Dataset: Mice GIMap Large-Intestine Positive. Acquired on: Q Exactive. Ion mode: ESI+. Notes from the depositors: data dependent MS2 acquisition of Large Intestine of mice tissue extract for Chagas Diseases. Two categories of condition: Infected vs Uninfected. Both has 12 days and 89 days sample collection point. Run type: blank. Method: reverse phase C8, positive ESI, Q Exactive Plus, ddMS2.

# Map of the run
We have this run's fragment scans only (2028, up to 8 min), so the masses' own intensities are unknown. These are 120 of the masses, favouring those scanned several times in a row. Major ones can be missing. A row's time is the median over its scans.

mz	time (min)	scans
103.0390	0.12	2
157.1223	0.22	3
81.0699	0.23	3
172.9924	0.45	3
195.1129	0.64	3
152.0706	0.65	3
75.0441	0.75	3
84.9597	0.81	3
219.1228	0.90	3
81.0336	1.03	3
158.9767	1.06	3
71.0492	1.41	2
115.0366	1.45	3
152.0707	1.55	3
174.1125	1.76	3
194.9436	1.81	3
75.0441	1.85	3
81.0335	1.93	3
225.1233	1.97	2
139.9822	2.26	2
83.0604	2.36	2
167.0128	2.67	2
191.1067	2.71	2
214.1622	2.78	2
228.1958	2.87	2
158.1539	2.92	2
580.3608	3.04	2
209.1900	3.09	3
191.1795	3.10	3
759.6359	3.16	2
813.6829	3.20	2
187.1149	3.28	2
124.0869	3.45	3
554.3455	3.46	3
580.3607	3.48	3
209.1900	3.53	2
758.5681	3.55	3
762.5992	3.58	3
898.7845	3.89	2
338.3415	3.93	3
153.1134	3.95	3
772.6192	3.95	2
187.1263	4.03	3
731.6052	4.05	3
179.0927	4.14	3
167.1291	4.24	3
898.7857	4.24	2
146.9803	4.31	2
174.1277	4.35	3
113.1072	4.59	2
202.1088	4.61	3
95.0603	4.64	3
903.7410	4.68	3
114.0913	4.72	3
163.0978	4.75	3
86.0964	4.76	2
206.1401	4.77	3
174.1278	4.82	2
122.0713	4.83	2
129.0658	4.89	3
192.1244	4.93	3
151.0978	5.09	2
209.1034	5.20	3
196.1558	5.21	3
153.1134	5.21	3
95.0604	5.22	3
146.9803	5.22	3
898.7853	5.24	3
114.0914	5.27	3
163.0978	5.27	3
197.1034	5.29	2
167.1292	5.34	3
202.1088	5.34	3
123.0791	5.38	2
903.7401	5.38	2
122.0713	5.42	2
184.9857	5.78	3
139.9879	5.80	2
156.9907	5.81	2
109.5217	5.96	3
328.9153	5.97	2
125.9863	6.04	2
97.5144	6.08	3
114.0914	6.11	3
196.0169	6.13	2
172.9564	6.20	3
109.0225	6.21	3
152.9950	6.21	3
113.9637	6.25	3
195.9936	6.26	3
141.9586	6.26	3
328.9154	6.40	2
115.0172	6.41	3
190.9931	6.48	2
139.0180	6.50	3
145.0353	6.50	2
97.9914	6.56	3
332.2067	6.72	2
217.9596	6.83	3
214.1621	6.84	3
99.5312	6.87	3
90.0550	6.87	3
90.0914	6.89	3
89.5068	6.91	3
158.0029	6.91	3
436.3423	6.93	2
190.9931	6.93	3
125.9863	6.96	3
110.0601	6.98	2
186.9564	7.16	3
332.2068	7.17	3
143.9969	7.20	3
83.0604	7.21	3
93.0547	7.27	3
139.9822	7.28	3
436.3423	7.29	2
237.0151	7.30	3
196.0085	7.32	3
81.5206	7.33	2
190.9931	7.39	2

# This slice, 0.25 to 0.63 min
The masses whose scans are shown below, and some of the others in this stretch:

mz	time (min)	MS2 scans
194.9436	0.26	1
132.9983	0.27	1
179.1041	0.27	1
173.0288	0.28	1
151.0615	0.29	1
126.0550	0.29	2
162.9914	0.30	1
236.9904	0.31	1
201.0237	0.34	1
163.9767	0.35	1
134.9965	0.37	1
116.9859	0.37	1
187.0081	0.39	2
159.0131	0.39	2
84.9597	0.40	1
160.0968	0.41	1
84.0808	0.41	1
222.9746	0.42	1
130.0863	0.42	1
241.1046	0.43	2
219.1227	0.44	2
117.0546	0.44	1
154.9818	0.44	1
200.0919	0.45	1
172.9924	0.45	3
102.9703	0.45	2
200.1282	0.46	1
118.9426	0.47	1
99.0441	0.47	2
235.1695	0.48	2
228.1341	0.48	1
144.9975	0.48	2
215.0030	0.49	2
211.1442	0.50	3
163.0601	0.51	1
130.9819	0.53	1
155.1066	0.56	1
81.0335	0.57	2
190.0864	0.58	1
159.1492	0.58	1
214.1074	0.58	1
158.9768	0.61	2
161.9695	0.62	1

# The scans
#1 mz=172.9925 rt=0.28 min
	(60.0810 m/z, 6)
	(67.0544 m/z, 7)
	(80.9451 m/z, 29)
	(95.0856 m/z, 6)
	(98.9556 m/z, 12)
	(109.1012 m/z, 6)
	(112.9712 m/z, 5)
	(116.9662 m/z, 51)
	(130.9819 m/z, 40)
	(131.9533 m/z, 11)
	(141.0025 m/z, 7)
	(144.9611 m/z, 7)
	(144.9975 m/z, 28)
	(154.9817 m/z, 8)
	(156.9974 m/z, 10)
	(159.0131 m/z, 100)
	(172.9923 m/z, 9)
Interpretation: Reads as inorganic or metal-containing ion.

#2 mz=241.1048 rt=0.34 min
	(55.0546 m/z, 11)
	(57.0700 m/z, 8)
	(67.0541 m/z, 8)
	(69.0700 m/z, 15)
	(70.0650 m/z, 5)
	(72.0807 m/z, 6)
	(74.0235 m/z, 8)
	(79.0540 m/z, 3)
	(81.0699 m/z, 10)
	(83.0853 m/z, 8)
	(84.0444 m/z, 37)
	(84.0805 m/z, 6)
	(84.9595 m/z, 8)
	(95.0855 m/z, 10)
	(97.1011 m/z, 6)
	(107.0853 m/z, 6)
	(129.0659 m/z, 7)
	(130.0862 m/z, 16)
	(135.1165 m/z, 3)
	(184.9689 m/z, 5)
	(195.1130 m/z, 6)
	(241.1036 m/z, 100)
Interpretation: Low-mass fragments fit 135.1165 C10H15+, 130.0862 C6H12NO2+, 97.1011 C7H13+, 95.0855 C7H11+, 84.0805 C5H10N+, 84.0444 C4H6NO+, 83.0853 C6H11+, 81.0699 C6H9+, 79.0540 C6H7+, 74.0235 C2H4NO2+, 72.0807 C4H10N+, 70.0650 C4H8N+, 69.0700 C5H9+, 67.0541 C5H7+, 57.0700 C4H9+, 55.0546 C4H7+. Possible markers: 84.0805 (lysine or pipecolate immonium), 84.0444 (glutamate or glutamine fragment).

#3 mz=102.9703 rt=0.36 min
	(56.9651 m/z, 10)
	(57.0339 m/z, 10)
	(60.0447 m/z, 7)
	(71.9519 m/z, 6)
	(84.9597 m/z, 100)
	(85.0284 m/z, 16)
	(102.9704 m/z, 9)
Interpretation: Neutral losses: H2O to 84.9597, CH2O2 to 56.9651.

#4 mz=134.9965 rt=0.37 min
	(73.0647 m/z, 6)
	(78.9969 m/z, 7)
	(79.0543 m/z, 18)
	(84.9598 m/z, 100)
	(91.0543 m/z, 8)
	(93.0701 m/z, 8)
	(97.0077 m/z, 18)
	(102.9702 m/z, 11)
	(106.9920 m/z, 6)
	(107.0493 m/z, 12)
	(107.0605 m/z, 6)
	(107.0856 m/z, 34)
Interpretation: Probably not a sample metabolite as such: calcium adduct ion, CaC3H6NONa+.

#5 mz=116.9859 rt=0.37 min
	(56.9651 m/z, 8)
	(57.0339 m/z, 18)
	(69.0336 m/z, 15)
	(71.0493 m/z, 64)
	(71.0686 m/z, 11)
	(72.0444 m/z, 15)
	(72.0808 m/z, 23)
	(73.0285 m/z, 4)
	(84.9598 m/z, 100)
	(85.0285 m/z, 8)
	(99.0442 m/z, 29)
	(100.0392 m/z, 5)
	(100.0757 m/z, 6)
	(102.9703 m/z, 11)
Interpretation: Reads as inorganic or metal-containing ion. This scan alone may not settle the call.

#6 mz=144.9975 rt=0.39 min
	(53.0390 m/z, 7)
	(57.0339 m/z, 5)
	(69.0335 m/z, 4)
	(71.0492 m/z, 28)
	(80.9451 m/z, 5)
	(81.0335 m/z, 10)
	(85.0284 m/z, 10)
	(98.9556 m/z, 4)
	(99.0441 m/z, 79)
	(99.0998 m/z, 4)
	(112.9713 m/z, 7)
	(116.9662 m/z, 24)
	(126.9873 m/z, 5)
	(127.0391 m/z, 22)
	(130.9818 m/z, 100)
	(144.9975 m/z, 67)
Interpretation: Reads as inorganic or metal-containing ion. This scan alone may not settle the call.

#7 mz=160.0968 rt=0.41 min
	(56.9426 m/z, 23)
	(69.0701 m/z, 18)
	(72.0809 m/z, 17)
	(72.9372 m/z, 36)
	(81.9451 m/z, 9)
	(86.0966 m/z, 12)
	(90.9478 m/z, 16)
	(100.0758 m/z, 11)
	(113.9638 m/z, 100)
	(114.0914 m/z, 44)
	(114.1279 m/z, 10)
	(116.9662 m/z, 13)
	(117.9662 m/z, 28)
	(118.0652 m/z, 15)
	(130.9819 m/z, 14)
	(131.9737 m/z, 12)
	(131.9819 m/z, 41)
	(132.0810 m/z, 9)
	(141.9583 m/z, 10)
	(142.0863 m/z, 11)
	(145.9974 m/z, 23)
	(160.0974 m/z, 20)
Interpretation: Ion formula C7H14NO3+; adduct and structure open. Much of the strong signal is not assigned to this ion.

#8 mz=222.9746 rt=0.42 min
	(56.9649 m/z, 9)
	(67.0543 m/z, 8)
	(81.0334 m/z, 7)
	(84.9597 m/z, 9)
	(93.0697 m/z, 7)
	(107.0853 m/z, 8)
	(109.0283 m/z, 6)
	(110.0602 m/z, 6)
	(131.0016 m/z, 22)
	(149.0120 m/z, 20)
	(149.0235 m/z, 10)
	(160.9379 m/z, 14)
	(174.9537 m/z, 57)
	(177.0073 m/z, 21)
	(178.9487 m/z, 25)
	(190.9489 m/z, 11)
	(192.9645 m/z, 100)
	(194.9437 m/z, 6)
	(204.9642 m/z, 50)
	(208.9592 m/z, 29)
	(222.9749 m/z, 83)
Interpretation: Reads as inorganic or metal-containing ion. This scan alone may not settle the call.

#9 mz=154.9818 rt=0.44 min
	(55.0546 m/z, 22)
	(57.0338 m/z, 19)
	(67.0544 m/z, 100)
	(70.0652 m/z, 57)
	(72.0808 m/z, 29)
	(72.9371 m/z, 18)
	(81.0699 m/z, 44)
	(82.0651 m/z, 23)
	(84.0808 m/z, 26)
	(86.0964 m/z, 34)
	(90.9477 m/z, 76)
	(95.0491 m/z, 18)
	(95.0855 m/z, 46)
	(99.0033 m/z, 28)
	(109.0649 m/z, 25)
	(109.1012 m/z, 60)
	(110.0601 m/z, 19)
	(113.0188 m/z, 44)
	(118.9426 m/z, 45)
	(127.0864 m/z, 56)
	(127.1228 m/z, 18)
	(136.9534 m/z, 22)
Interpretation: Unassigned.

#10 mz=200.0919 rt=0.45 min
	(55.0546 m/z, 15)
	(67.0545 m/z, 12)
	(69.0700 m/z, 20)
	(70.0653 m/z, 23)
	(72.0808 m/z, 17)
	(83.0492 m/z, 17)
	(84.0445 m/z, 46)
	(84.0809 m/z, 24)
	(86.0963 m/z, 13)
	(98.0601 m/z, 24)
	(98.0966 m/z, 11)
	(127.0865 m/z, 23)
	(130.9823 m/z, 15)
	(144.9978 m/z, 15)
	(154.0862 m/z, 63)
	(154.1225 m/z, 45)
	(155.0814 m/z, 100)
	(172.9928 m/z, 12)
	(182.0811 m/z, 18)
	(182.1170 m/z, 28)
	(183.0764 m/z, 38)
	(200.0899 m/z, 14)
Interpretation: Ion formula C9H14NO4+; adduct and structure open.
Fragment ions: m/z 200.0899 C9H14NO4+ precursor; m/z 182.0811 C9H12NO3+; m/z 154.0862 C8H12NO2+; m/z 98.0966 C6H12N+; m/z 98.0601 C5H8NO+; m/z 86.0963 C5H12N+; m/z 84.0809 C5H10N+; m/z 84.0445 C4H6NO+; m/z 83.0492 C5H7O+; m/z 72.0808 C4H10N+; m/z 70.0653 C4H8N+; m/z 69.0700 C5H9+; m/z 67.0545 C5H7+; m/z 55.0546 C4H7+

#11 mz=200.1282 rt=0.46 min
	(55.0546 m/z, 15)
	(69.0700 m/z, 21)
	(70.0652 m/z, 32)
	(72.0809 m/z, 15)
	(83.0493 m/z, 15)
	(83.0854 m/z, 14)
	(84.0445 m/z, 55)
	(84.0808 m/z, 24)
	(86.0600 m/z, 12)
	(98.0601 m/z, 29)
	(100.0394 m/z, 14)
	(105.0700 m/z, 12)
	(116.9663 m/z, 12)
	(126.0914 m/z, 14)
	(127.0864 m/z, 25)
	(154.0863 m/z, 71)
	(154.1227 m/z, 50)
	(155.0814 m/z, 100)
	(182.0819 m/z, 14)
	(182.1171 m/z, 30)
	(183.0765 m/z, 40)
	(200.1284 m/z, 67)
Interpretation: C10H18NO3+; most likely C10H17NO3 as [M+H]+. No structure assigned.
Fragment ions: m/z 200.1284 C10H18NO3+ precursor; m/z 182.1171 C10H16NO2+; m/z 154.1227 C9H16NO+; m/z 154.0863 C8H12NO2+; m/z 126.0914 C7H12NO+; m/z 105.0700 C8H9+; m/z 100.0394 C4H6NO2+; m/z 98.0601 C5H8NO+; m/z 86.0600 C4H8NO+; m/z 84.0808 C5H10N+; m/z 84.0445 C4H6NO+; m/z 83.0854 C6H11+; m/z 83.0493 C5H7O+; m/z 72.0809 C4H10N+; m/z 70.0652 C4H8N+; m/z 69.0700 C5H9+; m/z 55.0546 C4H7+

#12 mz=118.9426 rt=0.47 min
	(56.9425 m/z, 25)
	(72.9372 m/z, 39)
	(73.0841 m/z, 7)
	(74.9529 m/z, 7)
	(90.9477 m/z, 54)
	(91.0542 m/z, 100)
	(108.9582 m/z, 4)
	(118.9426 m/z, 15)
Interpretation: Probably not a sample metabolite as such: iron adduct ion, FeCH3O3+.

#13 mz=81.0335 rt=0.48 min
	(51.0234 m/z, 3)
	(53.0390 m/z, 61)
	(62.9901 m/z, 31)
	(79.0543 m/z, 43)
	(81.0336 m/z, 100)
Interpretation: Ion formula probably C5H5O+.

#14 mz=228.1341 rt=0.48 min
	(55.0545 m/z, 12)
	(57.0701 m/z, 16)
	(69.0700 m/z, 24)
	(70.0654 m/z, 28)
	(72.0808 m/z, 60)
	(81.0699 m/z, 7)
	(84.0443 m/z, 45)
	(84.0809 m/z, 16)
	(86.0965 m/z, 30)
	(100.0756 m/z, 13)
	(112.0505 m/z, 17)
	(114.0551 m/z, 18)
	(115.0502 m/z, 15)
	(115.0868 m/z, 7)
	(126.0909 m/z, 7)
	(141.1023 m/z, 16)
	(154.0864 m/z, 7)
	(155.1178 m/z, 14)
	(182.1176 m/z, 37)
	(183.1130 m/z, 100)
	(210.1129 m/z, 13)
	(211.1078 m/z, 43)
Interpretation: Ion formula C10H18N3O3+; adduct and structure open.
Fragment ions: m/z 211.1078 C10H15N2O3+; m/z 183.1130 C9H15N2O2+; m/z 155.1178 C8H15N2O+; m/z 154.0864 C8H12NO2+; m/z 141.1023 C7H13N2O+; m/z 126.0909 C7H12NO+; m/z 115.0868 C5H11N2O+; m/z 115.0502 C4H7N2O2+; m/z 114.0551 C5H8NO2+; m/z 112.0505 C4H6N3O+; m/z 100.0756 C5H10NO+; m/z 86.0965 C5H12N+; m/z 84.0809 C5H10N+; m/z 84.0443 C4H6NO+; m/z 81.0699 C6H9+; m/z 72.0808 C4H10N+; m/z 70.0654 C4H8N+; m/z 69.0700 C5H9+; m/z 57.0701 C4H9+; m/z 55.0545 C4H7+
Ranked candidates for C10H17N3O3 [M+H]+: 0.10 Cordycedipeptide A, CCC(C)C1NC(=O)C(CC(N)=O)NC1=O; 0.09 CC(C)C1NC(=O)C(CCC(N)=O)NC1=O (in silico); 0.07 CC(C)CC1NC(=O)C(CC(N)=O)NC1=O; 0.74 not listed

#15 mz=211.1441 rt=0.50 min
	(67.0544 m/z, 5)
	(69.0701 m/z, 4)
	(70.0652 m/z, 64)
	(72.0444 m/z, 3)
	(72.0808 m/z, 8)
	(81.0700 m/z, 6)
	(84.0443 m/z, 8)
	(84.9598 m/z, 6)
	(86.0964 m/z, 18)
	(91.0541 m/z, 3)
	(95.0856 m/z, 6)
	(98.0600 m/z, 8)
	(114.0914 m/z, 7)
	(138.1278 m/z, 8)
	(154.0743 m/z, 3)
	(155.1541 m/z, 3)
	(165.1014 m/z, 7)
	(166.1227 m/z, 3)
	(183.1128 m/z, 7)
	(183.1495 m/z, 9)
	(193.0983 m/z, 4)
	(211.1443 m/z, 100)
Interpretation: Ion formula C11H19N2O2+; adduct and structure open.
Fragment ions: m/z 211.1443 C11H19N2O2+ precursor; m/z 183.1495 C10H19N2O+; m/z 183.1128 C9H15N2O2+; m/z 166.1227 C10H16NO+; m/z 165.1014 C9H13N2O+; m/z 155.1541 C9H19N2+; m/z 138.1278 C9H16N+; m/z 114.0914 C6H12NO+; m/z 98.0600 C5H8NO+; m/z 95.0856 C7H11+; m/z 91.0541 C7H7+; m/z 86.0964 C5H12N+; m/z 84.0443 C4H6NO+; m/z 81.0700 C6H9+; m/z 72.0808 C4H10N+; m/z 72.0444 C3H6NO+; m/z 70.0652 C4H8N+; m/z 69.0701 C5H9+; m/z 67.0544 C5H7+

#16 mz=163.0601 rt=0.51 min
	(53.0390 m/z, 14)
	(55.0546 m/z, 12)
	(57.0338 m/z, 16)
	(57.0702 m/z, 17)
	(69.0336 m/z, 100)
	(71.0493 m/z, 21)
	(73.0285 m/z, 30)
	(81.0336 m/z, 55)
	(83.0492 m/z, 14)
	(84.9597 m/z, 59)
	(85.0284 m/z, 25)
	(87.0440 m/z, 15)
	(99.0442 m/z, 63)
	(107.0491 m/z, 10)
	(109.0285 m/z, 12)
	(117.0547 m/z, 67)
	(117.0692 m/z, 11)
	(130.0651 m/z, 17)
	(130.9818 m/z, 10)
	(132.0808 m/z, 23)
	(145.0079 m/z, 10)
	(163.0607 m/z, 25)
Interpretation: Neutral losses: CH2O2 to 117.0547, 3 H2O to 109.0285, CH2O2 + H2O to 99.0442. Candidate ion formulas, none certain: C6H11O5+ 0.87. The first would be C6H10O5 as [M+H]+. Under C6H11O5+: assigned product ions: 117.0547 C5H9O3+, 109.0285 C6H5O2+, 99.0442 C5H7O2+, 87.0440 C4H7O2+, 85.0284 C4H5O2+, 83.0492 C5H7O+, 81.0336 C5H5O+, 73.0285 C3H5O2+, 71.0493 C4H7O+, 69.0336 C4H5O+, 57.0702 C4H9+, 57.0338 C3H5O+, 55.0546 C4H7+, 53.0390 C4H5+. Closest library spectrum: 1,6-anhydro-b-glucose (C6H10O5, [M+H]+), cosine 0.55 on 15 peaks; too weak to name it. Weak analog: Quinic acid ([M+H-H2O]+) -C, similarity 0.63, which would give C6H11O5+.

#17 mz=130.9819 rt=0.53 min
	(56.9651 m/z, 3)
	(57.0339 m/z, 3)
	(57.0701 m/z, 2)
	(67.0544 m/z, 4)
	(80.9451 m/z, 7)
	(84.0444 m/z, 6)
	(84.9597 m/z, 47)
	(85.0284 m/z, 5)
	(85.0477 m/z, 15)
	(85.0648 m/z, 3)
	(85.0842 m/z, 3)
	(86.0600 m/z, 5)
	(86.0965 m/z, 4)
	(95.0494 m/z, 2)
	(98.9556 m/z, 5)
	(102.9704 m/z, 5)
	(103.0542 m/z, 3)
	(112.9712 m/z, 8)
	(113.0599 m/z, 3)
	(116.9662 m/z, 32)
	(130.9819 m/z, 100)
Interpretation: Neutral losses: H2O to 112.9712, CH4O to 98.9556.

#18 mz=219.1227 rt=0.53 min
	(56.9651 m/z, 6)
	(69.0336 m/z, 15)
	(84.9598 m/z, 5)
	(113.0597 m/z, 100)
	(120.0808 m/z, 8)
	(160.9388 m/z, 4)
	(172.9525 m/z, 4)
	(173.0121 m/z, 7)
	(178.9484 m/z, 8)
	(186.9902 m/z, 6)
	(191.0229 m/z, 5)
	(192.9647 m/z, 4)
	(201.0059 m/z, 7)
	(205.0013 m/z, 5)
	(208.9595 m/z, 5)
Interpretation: C10H19O5+; most likely C10H18O5 as [M+H]+. No structure assigned. This scan alone may not settle the call.
Fragment ions: m/z 113.0597 C6H9O2+; m/z 69.0336 C4H5O+

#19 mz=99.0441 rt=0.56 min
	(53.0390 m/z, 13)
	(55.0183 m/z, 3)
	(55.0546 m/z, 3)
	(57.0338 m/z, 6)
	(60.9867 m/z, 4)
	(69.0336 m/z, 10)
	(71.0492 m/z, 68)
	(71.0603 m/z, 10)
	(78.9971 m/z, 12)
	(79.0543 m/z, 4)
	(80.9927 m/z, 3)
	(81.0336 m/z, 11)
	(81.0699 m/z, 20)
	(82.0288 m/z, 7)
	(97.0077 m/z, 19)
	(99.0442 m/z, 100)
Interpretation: Ion formula C5H7O2+; adduct and structure open.
Fragment ions: m/z 99.0442 C5H7O2+ precursor; m/z 81.0336 C5H5O+; m/z 71.0492 C4H7O+; m/z 69.0336 C4H5O+; m/z 57.0338 C3H5O+; m/z 55.0546 C4H7+; m/z 55.0183 C3H3O+; m/z 53.0390 C4H5+
Ranked candidates for C5H6O2 [M+H]+: 0.08 Furfuryl alcohol, OCc1ccco1; 0.06 2-oxopent-3-enal, CC=CC(=O)C=O; 0.03 2H-pyran-5-one, O=C1C=CCOC1; 0.83 not listed

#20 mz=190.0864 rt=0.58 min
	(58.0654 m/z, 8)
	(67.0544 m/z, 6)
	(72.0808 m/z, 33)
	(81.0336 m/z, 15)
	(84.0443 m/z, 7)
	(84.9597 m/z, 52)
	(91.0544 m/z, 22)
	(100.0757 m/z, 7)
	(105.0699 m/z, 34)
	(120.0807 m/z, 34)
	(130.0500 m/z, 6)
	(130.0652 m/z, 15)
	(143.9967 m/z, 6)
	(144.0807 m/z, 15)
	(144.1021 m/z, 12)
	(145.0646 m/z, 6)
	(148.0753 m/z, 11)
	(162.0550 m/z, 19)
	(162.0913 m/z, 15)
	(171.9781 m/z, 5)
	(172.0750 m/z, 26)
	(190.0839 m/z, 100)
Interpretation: Ion formula C11H12NO2+; adduct and structure open.
Fragment ions: m/z 172.0750 C11H10NO+; m/z 162.0913 C10H12NO+; m/z 162.0550 C9H8NO2+; m/z 148.0753 C9H10NO+; m/z 145.0646 C10H9O+; m/z 144.0807 C10H10N+; m/z 130.0652 C9H8N+; m/z 120.0807 C8H10N+; m/z 105.0699 C8H9+; m/z 91.0544 C7H7+; m/z 84.0443 C4H6NO+; m/z 81.0336 C5H5O+; m/z 67.0544 C5H7+; m/z 58.0654 C3H8N+
Ranked candidates for C11H13NO3 [M+H-H2O]+: 0.17 N-acetylphenylalanine, CC(=O)NC(Cc1ccccc1)C(=O)O; 0.04 Phenylpropionylglycine, O=C(O)CNC(=O)CCc1ccccc1; 0.79 not listed

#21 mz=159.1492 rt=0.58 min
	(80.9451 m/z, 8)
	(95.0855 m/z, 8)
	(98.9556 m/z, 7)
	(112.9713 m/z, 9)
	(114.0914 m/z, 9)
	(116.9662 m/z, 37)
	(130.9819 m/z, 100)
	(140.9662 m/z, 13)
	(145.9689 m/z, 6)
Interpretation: C8H19N2O+; most likely C8H18N2O as [M+H]+. No structure assigned. Much of the strong signal is not assigned to this ion.

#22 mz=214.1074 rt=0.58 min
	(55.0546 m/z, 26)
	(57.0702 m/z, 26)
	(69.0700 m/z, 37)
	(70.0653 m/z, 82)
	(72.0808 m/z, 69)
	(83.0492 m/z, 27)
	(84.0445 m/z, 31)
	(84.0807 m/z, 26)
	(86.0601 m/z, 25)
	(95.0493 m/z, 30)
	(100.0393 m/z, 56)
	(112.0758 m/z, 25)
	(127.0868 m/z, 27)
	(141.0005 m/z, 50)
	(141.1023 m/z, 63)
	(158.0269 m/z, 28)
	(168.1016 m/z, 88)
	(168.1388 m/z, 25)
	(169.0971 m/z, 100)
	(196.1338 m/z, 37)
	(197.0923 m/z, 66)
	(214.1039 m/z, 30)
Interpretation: C10H16NO4+; most likely C10H15NO4 as [M+H]+. No structure assigned.
Fragment ions: m/z 168.1016 C9H14NO2+; m/z 112.0758 C6H10NO+; m/z 100.0393 C4H6NO2+; m/z 95.0493 C6H7O+; m/z 86.0601 C4H8NO+; m/z 84.0807 C5H10N+; m/z 84.0445 C4H6NO+; m/z 83.0492 C5H7O+; m/z 72.0808 C4H10N+; m/z 70.0653 C4H8N+; m/z 69.0700 C5H9+; m/z 57.0702 C4H9+; m/z 55.0546 C4H7+

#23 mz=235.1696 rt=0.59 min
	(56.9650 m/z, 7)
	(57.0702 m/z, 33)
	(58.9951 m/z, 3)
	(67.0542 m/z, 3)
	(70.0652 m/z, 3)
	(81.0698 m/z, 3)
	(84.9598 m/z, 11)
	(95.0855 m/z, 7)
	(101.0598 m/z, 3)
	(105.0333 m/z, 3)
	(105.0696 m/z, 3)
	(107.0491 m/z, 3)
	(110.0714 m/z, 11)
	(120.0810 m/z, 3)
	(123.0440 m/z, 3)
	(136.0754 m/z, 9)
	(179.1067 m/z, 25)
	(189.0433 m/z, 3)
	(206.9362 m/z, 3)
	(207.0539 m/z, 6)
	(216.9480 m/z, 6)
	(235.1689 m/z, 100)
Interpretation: Ion formula C15H23O2+; adduct and structure open.
Fragment ions: m/z 235.1689 C15H23O2+ precursor; m/z 179.1067 C11H15O2+; m/z 123.0440 C7H7O2+; m/z 107.0491 C7H7O+; m/z 105.0696 C8H9+; m/z 105.0333 C7H5O+; m/z 101.0598 C5H9O2+; m/z 95.0855 C7H11+; m/z 81.0698 C6H9+; m/z 67.0542 C5H7+; m/z 57.0702 C4H9+

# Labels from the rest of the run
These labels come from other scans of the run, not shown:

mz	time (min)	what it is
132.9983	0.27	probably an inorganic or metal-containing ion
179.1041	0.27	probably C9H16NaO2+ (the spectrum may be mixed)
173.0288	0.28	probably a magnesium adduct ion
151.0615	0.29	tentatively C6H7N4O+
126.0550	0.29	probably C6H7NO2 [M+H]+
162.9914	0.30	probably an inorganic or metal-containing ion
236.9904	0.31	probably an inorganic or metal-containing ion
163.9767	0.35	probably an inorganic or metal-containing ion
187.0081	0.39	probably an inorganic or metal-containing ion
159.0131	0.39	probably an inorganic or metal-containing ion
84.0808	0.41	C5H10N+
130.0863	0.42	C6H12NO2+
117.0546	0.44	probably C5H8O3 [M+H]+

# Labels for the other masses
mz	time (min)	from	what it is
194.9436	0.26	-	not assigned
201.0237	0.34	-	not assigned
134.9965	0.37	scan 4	probably a calcium adduct ion
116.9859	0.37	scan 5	probably an inorganic or metal-containing ion
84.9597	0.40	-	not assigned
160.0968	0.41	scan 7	probably C7H14NO3+ (the spectrum may be mixed)
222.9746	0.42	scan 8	probably an inorganic or metal-containing ion
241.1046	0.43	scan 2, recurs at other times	not assigned (perhaps background, or a peak's tail)
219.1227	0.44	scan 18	probably C10H18O5 [M+H]+
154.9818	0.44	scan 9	not assigned
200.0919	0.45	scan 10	C9H14NO4+
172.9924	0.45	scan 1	probably an inorganic or metal-containing ion
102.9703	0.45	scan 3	not assigned
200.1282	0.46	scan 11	probably C10H17NO3 [M+H]+
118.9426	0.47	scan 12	probably an iron adduct ion
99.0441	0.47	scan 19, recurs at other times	C5H7O2+ (perhaps background, or a peak's tail)
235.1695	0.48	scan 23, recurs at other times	C15H23O2+ (perhaps background, or a peak's tail)
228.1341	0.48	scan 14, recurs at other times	C10H18N3O3+ (perhaps background, or a peak's tail)
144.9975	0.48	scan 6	probably an inorganic or metal-containing ion
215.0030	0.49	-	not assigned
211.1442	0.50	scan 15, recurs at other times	C11H19N2O2+ (perhaps background, or a peak's tail)
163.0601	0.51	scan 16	not assigned
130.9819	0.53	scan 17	not assigned
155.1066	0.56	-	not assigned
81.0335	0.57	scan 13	tentatively C5H5O+
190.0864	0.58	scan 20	C11H12NO2+
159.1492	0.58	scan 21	probably C8H18N2O [M+H]+ (the spectrum may be mixed)
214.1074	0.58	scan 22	probably C10H15NO4 [M+H]+
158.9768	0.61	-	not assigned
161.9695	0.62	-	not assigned